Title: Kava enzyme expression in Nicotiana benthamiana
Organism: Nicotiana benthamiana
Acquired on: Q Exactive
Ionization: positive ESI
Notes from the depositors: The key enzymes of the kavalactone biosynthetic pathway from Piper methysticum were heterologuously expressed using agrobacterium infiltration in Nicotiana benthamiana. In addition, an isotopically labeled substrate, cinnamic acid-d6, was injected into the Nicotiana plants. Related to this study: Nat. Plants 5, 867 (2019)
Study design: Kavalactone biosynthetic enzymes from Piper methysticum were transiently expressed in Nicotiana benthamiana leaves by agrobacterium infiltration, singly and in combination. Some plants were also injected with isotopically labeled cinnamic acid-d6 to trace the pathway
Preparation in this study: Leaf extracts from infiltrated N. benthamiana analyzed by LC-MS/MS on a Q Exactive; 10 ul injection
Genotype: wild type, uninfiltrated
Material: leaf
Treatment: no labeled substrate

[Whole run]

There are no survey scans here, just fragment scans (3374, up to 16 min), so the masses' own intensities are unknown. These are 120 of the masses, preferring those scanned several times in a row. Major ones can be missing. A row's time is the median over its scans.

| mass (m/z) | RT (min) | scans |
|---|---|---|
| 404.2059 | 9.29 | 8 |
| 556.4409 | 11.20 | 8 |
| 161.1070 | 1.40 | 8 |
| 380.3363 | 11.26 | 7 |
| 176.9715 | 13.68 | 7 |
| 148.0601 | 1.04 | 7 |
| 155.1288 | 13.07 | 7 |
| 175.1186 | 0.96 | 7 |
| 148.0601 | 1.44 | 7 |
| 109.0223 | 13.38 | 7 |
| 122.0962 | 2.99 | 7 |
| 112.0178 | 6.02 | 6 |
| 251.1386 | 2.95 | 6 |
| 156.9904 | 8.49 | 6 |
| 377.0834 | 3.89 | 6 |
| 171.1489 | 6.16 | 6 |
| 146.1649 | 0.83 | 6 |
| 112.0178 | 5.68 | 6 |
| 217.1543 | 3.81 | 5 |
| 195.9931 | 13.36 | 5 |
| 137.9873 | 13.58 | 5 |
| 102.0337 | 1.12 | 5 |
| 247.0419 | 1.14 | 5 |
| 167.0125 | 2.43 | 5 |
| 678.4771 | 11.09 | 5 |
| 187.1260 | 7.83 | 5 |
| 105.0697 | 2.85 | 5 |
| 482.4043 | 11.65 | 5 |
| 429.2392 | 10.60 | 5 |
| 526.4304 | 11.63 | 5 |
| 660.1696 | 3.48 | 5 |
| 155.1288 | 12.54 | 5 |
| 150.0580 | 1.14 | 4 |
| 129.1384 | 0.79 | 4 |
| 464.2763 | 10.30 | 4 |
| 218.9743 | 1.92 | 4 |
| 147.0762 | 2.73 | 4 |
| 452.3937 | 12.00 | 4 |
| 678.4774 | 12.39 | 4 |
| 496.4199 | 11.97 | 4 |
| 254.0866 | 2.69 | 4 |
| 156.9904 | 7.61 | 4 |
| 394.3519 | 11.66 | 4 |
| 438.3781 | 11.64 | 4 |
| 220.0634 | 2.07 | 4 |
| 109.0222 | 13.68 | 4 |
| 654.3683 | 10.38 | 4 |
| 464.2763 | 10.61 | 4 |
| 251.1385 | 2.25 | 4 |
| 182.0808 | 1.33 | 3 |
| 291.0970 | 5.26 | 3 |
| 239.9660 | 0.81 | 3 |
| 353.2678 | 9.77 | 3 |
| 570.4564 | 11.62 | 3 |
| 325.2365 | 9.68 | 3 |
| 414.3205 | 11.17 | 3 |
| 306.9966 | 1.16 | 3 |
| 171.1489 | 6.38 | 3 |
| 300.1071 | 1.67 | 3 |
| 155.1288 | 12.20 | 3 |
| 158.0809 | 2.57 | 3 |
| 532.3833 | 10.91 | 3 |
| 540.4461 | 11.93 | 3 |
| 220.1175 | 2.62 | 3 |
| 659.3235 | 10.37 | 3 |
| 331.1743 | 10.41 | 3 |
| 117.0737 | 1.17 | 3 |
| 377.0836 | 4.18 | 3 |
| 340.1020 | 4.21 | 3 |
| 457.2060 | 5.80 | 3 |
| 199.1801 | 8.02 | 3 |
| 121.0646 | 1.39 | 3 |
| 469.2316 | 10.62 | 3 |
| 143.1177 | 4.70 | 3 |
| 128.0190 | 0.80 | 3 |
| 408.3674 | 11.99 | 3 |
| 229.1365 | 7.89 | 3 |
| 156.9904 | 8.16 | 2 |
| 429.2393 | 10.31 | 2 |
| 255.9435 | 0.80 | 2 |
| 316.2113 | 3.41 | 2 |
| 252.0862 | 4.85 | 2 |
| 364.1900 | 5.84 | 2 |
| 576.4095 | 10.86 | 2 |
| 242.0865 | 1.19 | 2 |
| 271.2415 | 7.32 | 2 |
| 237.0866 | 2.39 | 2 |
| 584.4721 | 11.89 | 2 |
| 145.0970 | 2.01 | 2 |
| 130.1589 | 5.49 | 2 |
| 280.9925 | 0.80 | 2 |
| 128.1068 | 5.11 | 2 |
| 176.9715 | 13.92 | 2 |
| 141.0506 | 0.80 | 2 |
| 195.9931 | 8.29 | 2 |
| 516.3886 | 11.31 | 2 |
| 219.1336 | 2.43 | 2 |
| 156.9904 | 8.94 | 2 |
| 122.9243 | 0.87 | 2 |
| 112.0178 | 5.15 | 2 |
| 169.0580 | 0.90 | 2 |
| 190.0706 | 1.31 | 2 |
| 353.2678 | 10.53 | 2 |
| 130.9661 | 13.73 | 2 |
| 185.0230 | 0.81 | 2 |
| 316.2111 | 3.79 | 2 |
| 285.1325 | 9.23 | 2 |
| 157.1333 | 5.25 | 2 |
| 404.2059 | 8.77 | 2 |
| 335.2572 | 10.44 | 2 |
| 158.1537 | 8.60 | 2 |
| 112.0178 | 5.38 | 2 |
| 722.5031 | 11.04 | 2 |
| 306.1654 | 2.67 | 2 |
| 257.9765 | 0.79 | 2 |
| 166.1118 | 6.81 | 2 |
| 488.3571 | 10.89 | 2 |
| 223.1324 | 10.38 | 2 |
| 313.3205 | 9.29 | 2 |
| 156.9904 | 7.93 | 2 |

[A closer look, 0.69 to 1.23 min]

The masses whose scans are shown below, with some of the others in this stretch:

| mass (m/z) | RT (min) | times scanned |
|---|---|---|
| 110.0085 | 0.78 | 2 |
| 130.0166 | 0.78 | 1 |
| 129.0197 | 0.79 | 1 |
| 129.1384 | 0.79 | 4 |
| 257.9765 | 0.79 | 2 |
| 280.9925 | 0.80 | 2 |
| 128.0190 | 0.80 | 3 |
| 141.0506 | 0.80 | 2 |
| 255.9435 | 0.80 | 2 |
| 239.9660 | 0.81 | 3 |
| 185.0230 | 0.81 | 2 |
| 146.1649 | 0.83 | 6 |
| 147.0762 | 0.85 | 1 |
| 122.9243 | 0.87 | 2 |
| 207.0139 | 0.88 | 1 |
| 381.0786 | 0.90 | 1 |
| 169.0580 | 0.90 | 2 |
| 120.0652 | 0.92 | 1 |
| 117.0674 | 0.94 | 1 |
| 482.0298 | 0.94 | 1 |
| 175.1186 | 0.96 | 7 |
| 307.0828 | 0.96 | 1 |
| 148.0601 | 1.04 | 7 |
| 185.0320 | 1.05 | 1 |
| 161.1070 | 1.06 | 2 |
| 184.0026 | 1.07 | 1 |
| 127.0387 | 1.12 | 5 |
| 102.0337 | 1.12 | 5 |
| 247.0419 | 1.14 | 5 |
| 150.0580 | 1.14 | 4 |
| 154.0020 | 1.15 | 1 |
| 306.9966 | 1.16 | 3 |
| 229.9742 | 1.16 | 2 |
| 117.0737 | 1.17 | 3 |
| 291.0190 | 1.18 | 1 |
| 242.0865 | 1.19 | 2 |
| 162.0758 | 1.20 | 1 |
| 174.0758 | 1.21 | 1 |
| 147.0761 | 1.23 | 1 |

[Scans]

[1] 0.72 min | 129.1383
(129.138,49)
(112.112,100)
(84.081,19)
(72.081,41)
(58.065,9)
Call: Ion formula C7H17N2+; adduct and structure open. Estimated probability 1.00. Class: Organonitrogen compounds.
Annotated peaks: 129.138 precursor | 112.112 C7H14N+ loss of NH3 | 84.081 C5H10N+ loss of C2H7N | 72.081 C4H10N+ loss of C3H7N | 58.065 C3H8N+ loss of C4H9N

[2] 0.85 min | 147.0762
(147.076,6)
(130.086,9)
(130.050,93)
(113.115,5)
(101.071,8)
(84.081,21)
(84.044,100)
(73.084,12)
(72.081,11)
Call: Neutral formula C5H10N2O3 ([M+H]+); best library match Glutamine, SMILES NC(=O)CCC(N)C(=O)O. Belongs to Carboxylic acids and derivatives.
Annotated peaks: 147.076 precursor | 130.050 C5H8NO3+ loss of NH3 | 101.071 C4H9N2O+ loss of CH2O2 | 84.044 C4H6NO+ loss of CH5NO2

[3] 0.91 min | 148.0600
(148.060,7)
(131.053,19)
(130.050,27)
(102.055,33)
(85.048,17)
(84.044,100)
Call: Putatively glutamic acid (C5H9NO4, [M+H]+): NC(CCC(=O)O)C(=O)O. (Organic acids and derivatives > Carboxylic acids and derivatives).
Annotated peaks: 148.060 precursor | 130.050 C5H8NO3+ loss of H2O | 102.055 C4H8NO2+ loss of CH2O2 | 84.044 C4H6NO+ loss of CH2O2 + H2O

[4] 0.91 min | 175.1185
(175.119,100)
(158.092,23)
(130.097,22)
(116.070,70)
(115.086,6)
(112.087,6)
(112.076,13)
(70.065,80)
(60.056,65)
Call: C6H14N4O2, seen as [M+H]+. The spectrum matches Arginine, N=C(N)NCCCC(N)C(=O)O (MSI level 2). (Organic acids and derivatives > Carboxylic acids and derivatives).
Annotated peaks: 175.119 precursor | 158.092 C6H12N3O2+ loss of NH3 | 130.097 C5H12N3O+ loss of CH3NO | 116.070 C5H10NO2+ from *CCCC(N)C(=O)O | 115.086 C5H11N2O+ loss of CH4N2O | 112.087 C5H10N3+ loss of CH5NO2 | 70.065 C4H8N+

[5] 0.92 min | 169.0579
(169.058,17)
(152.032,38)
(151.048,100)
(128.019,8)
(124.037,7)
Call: Appears at about the same time as scan 2, and the two masses fit one molecule, C5H10N2O3, as [M+H]+ there and [M+Na]+ here. Glutamine, NC(=O)CCC(N)C(=O)O; C5H10N2O3, [M+Na]+. No standard was run. Estimated probability 0.93. Class: Carboxylic acids and derivatives.
Candidates for C5H10N2O3 [M+Na]+, with the chance of each: Glutamine, NC(=O)CCC(N)C(=O)O, p=0.93 | none of these, p=0.07
Annotated peaks: 169.058 precursor | 152.032 C5H7NNaO3+ loss of NH3 | 151.048 C5H8N2NaO2+ loss of H2O | 124.037 C4H7NNaO2+ loss of CH3NO

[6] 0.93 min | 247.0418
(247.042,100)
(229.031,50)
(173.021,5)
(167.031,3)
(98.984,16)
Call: C7H12NaO8+; most likely C7H12O8 as [M+Na]+. No structure assigned. Estimated probability 0.98.
Candidates for C7H12O8 [M+Na]+, with the chance of each: 2,3,4,5,6-pentahydroxy-7-oxoheptanoic acid, O=CC(O)C(O)C(O)C(O)C(O)C(=O)O, p=0.08 | 2,3-dihydroxy-3-(3,4,5-trihydroxyoxolan-2-yl)propanoic acid, O=C(O)C(O)C(O)C1OC(O)C(O)C1O, p=0.07 | 2,3,4,5-tetrahydroxyheptanedioic acid, O=C(O)CC(O)C(O)C(O)C(O)C(=O)O, p=0.04 | none of these, p=0.81
Annotated peaks: 247.042 precursor | 229.031 C7H10NaO7+ loss of H2O | 167.031 C6H8NaO4+ loss of CH4O4

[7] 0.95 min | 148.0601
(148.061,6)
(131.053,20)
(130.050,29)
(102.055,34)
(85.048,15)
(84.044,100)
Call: Putatively glutamic acid (C5H9NO4, [M+H]+): O=C(O)C(N)CCC(=O)O. Belongs to Organic acids and derivatives > Carboxylic acids and derivatives.
Annotated peaks: 148.061 precursor | 130.050 C5H8NO3+ loss of H2O | 102.055 C4H8NO2+ loss of CH2O2 | 84.044 C4H6NO+ loss of CH2O2 + H2O

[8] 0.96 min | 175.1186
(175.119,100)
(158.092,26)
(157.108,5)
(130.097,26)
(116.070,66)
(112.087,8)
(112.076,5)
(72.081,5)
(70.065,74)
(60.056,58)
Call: Level 2: Arginine | C6H14N4O2 | [M+H]+ | N=C(N)NCCCC(N)C(=O)O. Compound class: Organic acids and derivatives > Carboxylic acids and derivatives.
Annotated peaks: 175.119 precursor | 158.092 C6H12N3O2+ loss of NH3 | 157.108 C6H13N4O+ loss of H2O | 130.097 C5H12N3O+ loss of CH3NO | 116.070 C5H10NO2+ from *CCCC(N)C(=O)O | 112.087 C5H10N3+ loss of CH5NO2 | 72.081 C4H10N+ | 70.065 C4H8N+

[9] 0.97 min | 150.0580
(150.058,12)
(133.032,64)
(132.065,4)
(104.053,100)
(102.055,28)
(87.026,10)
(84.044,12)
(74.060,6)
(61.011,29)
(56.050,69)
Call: [M+H]+, C5H11NO2S, CSCCC(N)C(=O)O, Methionine [level 2]. Class: Organic acids and derivatives / Carboxylic acids and derivatives.
Annotated peaks: 150.058 precursor | 133.032 C5H9O2S+ loss of NH3 | 104.053 C4H10NS+ loss of CH2O2 | 102.055 C4H8NO2+ loss of CH4S | 87.026 C4H7S+ loss of CH5NO2 | 84.044 C4H6NO+ | 74.060 C3H8NO+ loss of C2H4OS | 61.011 C2H5S+ loss of C3H7NO2 | 56.050 C3H6N+ loss of C2H6O2S

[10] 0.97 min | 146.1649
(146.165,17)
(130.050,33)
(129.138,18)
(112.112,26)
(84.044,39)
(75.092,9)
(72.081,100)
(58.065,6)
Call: spermidine, NCCCCNCCCN; C7H19N3, [M+H]+. No standard was run. Estimated probability 0.91. Class: Organonitrogen compounds.
Candidates for C7H19N3 [M+H]+, with the chance of each: spermidine, NCCCCNCCCN, p=0.91 | none of these, p=0.09
Annotated peaks: 146.165 precursor | 129.138 C7H17N2+ loss of NH3 | 75.092 C3H11N2+ loss of C4H9N | 72.081 C4H10N+ from *CCCCN | 58.065 C3H8N+ loss of C4H12N2

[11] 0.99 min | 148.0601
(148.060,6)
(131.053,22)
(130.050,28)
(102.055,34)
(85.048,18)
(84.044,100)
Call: [M+H]+ of glutamic acid (C5H9NO4); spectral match. NC(CCC(=O)O)C(=O)O. Belongs to Organic acids and derivatives / Carboxylic acids and derivatives.
Annotated peaks: 148.060 precursor | 130.050 C5H8NO3+ loss of H2O | 102.055 C4H8NO2+ loss of CH2O2 | 84.044 C4H6NO+ loss of CH2O2 + H2O

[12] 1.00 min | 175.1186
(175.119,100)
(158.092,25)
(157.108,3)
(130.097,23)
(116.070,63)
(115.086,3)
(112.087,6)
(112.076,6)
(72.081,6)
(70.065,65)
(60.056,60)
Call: Neutral formula C6H14N4O2 ([M+H]+); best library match Arginine, SMILES N=C(N)NCCCC(N)C(=O)O. Belongs to Organic acids and derivatives > Carboxylic acids and derivatives.
Annotated peaks: 175.119 precursor | 158.092 C6H12N3O2+ loss of NH3 | 157.108 C6H13N4O+ loss of H2O | 130.097 C5H12N3O+ loss of CH3NO | 116.070 C5H10NO2+ from *CCCC(N)C(=O)O | 115.086 C5H11N2O+ loss of CH4N2O | 112.087 C5H10N3+ loss of CH5NO2 | 72.081 C4H10N+ | 70.065 C4H8N+

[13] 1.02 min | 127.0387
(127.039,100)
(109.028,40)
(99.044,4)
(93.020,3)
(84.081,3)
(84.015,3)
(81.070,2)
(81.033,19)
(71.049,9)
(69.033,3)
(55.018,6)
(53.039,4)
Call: Ion formula C6H7O3+; adduct and structure open. Estimated probability 1.00.
Annotated peaks: 127.039 precursor | 109.028 C6H5O2+ loss of H2O | 99.044 C5H7O2+ loss of CO | 81.033 C5H5O+ loss of CH2O2 | 71.049 C4H7O+ loss of C2O2 | 69.033 C4H5O+ loss of C2H2O2 | 55.018 C3H3O+ loss of C3H4O2 | 53.039 C4H5+ loss of C2H2O3

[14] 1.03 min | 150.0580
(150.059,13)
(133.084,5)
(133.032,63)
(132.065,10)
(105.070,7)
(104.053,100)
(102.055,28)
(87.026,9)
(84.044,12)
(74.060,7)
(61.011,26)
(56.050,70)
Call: [M+H]+, C5H11NO2S, CSCCC(N)C(=O)O, Methionine [level 2] Isomers are not excluded. (Organic acids and derivatives > Carboxylic acids and derivatives).
Annotated peaks: 150.059 precursor | 133.032 C5H9O2S+ loss of NH3 | 104.053 C4H10NS+ loss of CH2O2 | 102.055 C4H8NO2+ loss of CH4S | 87.026 C4H7S+ loss of CH5NO2 | 84.044 C4H6NO+ | 74.060 C3H8NO+ loss of C2H4OS | 61.011 C2H5S+ loss of C3H7NO2 | 56.050 C3H6N+ loss of C2H6O2S

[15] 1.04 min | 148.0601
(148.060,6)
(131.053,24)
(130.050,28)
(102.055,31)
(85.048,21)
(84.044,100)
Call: [M+H]+, C5H9NO4, NC(CCC(=O)O)C(=O)O, glutamic acid [level 2]. Belongs to Organic acids and derivatives > Carboxylic acids and derivatives.
Annotated peaks: 148.060 precursor | 130.050 C5H8NO3+ loss of H2O | 102.055 C4H8NO2+ loss of CH2O2 | 84.044 C4H6NO+ loss of CH2O2 + H2O

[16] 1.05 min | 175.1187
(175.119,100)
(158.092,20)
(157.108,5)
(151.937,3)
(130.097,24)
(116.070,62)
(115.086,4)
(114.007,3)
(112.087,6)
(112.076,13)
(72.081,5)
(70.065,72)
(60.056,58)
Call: Putatively Arginine (C6H14N4O2, [M+H]+): N=C(N)NCCCC(N)C(=O)O. Belongs to Organic acids and derivatives / Carboxylic acids and derivatives.
Annotated peaks: 175.119 precursor | 158.092 C6H12N3O2+ loss of NH3 | 157.108 C6H13N4O+ loss of H2O | 130.097 C5H12N3O+ loss of CH3NO | 116.070 C5H10NO2+ from *CCCC(N)C(=O)O | 115.086 C5H11N2O+ loss of CH4N2O | 112.087 C5H10N3+ loss of CH5NO2 | 72.081 C4H10N+ | 70.065 C4H8N+

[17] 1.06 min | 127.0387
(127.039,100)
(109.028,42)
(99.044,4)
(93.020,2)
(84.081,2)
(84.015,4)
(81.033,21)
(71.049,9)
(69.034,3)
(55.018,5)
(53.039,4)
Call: Ion formula C6H7O3+; adduct and structure open. Estimated probability 1.00.
Annotated peaks: 127.039 precursor | 109.028 C6H5O2+ loss of H2O | 99.044 C5H7O2+ loss of CO | 81.033 C5H5O+ loss of CH2O2 | 71.049 C4H7O+ loss of C2O2 | 69.034 C4H5O+ loss of C2H2O2 | 55.018 C3H3O+ loss of C3H4O2 | 53.039 C4H5+ loss of C2H2O3

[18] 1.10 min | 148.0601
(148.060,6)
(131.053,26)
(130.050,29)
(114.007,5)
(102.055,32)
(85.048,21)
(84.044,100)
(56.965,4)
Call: Level 2: glutamic acid | C5H9NO4 | [M+H]+ | OC(=O)CCC(N)C(=O)O. (Carboxylic acids and derivatives).
Annotated peaks: 148.060 precursor | 130.050 C5H8NO3+ loss of H2O | 102.055 C4H8NO2+ loss of CH2O2 | 84.044 C4H6NO+ loss of CH2O2 + H2O

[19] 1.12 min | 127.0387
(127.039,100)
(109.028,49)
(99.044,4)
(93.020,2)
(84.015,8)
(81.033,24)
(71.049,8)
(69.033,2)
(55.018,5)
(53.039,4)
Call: Ion formula C6H7O3+; adduct and structure open. Estimated probability 1.00.
Annotated peaks: 127.039 precursor | 109.028 C6H5O2+ loss of H2O | 99.044 C5H7O2+ loss of CO | 81.033 C5H5O+ loss of CH2O2 | 71.049 C4H7O+ loss of C2O2 | 69.033 C4H5O+ loss of C2H2O2 | 55.018 C3H3O+ loss of C3H4O2 | 53.039 C4H5+ loss of C2H2O3

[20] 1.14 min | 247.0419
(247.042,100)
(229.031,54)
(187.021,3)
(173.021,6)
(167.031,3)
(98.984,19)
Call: C7H12NaO8+; most likely C7H12O8 as [M+Na]+. No structure assigned. Estimated probability 0.98.
Candidates for C7H12O8 [M+Na]+, with the chance of each: 2,3,4,5,6-pentahydroxy-7-oxoheptanoic acid, O=CC(O)C(O)C(O)C(O)C(O)C(=O)O, p=0.08 | 2,3-dihydroxy-3-(3,4,5-trihydroxyoxolan-2-yl)propanoic acid, O=C(O)C(O)C(O)C1OC(O)C(O)C1O, p=0.07 | 2,3,4,5-tetrahydroxyheptanedioic acid, O=C(O)CC(O)C(O)C(O)C(O)C(=O)O, p=0.04 | none of these, p=0.81
Annotated peaks: 247.042 precursor | 229.031 C7H10NaO7+ loss of H2O | 187.021 C5H8NaO6+ loss of C2H4O2 | 167.031 C6H8NaO4+ loss of CH4O4

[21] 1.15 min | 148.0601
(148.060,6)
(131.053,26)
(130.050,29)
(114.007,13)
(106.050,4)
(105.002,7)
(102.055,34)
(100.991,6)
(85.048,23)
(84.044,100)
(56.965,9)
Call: glutamic acid, NC(CCC(=O)O)C(=O)O; C5H9NO4, [M+H]+. No standard was run. Estimated probability 0.95. Class: Carboxylic acids and derivatives.
Candidates for C5H9NO4 [M+H]+, with the chance of each: glutamic acid, NC(CCC(=O)O)C(=O)O, p=0.95 | none of these, p=0.05
Annotated peaks: 148.060 precursor | 130.050 C5H8NO3+ loss of H2O | 106.050 C3H8NO3+ loss of C2H2O | 102.055 C4H8NO2+ loss of CH2O2 | 84.044 C4H6NO+ loss of CH2O2 + H2O

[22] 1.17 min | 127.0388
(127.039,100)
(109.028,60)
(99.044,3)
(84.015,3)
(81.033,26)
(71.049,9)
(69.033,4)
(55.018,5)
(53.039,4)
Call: Ion formula C6H7O3+; adduct and structure open. Estimated probability 1.00.
Annotated peaks: 127.039 precursor | 109.028 C6H5O2+ loss of H2O | 99.044 C5H7O2+ loss of CO | 81.033 C5H5O+ loss of CH2O2 | 71.049 C4H7O+ loss of C2O2 | 69.033 C4H5O+ loss of C2H2O2 | 55.018 C3H3O+ loss of C3H4O2 | 53.039 C4H5+ loss of C2H2O3

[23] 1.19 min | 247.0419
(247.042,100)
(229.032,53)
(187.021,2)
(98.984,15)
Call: C7H12NaO8+; most likely C7H12O8 as [M+Na]+. No structure assigned. Estimated probability 0.98.
Candidates for C7H12O8 [M+Na]+, with the chance of each: 2,3,4,5,6-pentahydroxy-7-oxoheptanoic acid, O=CC(O)C(O)C(O)C(O)C(O)C(=O)O, p=0.08 | 2,3-dihydroxy-3-(3,4,5-trihydroxyoxolan-2-yl)propanoic acid, O=C(O)C(O)C(O)C1OC(O)C(O)C1O, p=0.07 | 2,3,4,5-tetrahydroxyheptanedioic acid, O=C(O)CC(O)C(O)C(O)C(O)C(=O)O, p=0.04 | none of these, p=0.81
Annotated peaks: 247.042 precursor | 229.032 C7H10NaO7+ loss of H2O | 187.021 C5H8NaO6+ loss of C2H4O2

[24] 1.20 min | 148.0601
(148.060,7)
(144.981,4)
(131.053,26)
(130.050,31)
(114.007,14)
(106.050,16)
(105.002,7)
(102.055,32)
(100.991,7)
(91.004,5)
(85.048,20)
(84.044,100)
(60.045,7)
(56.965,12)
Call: glutamic acid, NC(CCC(=O)O)C(=O)O; C5H9NO4, [M+H]+. No standard was run. Estimated probability 0.95. Class: Carboxylic acids and derivatives.
Candidates for C5H9NO4 [M+H]+, with the chance of each: glutamic acid, NC(CCC(=O)O)C(=O)O, p=0.95 | none of these, p=0.05
Annotated peaks: 148.060 precursor | 130.050 C5H8NO3+ loss of H2O | 106.050 C3H8NO3+ loss of C2H2O | 102.055 C4H8NO2+ loss of CH2O2 | 84.044 C4H6NO+ loss of CH2O2 + H2O | 60.045 C2H6NO+ loss of C3H4O3

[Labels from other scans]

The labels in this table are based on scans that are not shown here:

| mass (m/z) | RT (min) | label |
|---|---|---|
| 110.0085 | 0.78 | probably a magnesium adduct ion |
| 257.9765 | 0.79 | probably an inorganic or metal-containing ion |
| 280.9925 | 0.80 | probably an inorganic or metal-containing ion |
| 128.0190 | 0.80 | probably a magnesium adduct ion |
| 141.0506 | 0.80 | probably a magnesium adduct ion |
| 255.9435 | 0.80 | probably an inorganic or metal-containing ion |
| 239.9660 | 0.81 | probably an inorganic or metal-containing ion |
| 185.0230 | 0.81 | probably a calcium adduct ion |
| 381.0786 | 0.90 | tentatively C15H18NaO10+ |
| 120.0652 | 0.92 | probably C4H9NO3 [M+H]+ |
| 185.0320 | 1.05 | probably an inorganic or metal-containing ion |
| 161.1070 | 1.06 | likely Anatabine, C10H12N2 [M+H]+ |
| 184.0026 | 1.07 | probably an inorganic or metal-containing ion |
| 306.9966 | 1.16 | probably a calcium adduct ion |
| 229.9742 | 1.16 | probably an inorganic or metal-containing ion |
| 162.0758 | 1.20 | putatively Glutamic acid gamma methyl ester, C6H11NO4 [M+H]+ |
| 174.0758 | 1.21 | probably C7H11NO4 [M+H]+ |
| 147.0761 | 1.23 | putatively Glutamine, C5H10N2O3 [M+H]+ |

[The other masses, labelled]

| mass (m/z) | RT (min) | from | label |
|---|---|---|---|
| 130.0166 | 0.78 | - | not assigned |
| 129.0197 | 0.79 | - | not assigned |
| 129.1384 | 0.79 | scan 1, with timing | probably [M+H-NH3]+ of the molecule that gives 146.1649 (spermidine) |
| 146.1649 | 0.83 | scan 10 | spermidine, C7H19N3 [M+H]+ |
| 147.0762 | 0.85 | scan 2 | putatively Glutamine, C5H10N2O3 [M+H]+ |
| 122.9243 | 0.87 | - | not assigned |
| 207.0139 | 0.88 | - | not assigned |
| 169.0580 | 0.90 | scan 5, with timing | probably [M+Na]+ of the molecule that gives 147.0762 (putatively Glutamine) |
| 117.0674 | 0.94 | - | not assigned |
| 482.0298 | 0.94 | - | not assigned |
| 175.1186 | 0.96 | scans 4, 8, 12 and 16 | putatively Arginine, C6H14N4O2 [M+H]+ |
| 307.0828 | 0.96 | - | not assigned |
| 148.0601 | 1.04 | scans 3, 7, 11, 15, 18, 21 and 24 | putatively glutamic acid, C5H9NO4 [M+H]+ |
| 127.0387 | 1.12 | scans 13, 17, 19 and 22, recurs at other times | C6H7O3+ (perhaps background, or a peak's tail) |
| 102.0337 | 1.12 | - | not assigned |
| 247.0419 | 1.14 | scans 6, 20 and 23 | probably C7H12O8 [M+Na]+ |
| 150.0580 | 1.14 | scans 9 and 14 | putatively Methionine, C5H11NO2S [M+H]+ |
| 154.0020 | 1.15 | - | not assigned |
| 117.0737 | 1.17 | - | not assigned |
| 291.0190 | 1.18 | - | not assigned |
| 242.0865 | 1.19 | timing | probably [M+NH4]+ of the molecule that gives 247.0419 (C7H12O8) |

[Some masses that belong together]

- At 0.83 min, 2 masses probably come from one molecule, spermidine (C7H19N3): 146.1649 [M+H]+ and 129.1384 [M+H-NH3]+.
- At 0.85 min, 2 masses probably come from one molecule, putatively Glutamine (C5H10N2O3): 147.0762 [M+H]+ and 169.0580 [M+Na]+.
- At 1.14 min, 2 masses probably come from one molecule, C7H12O8: 247.0419 [M+Na]+ and 242.0865 [M+NH4]+.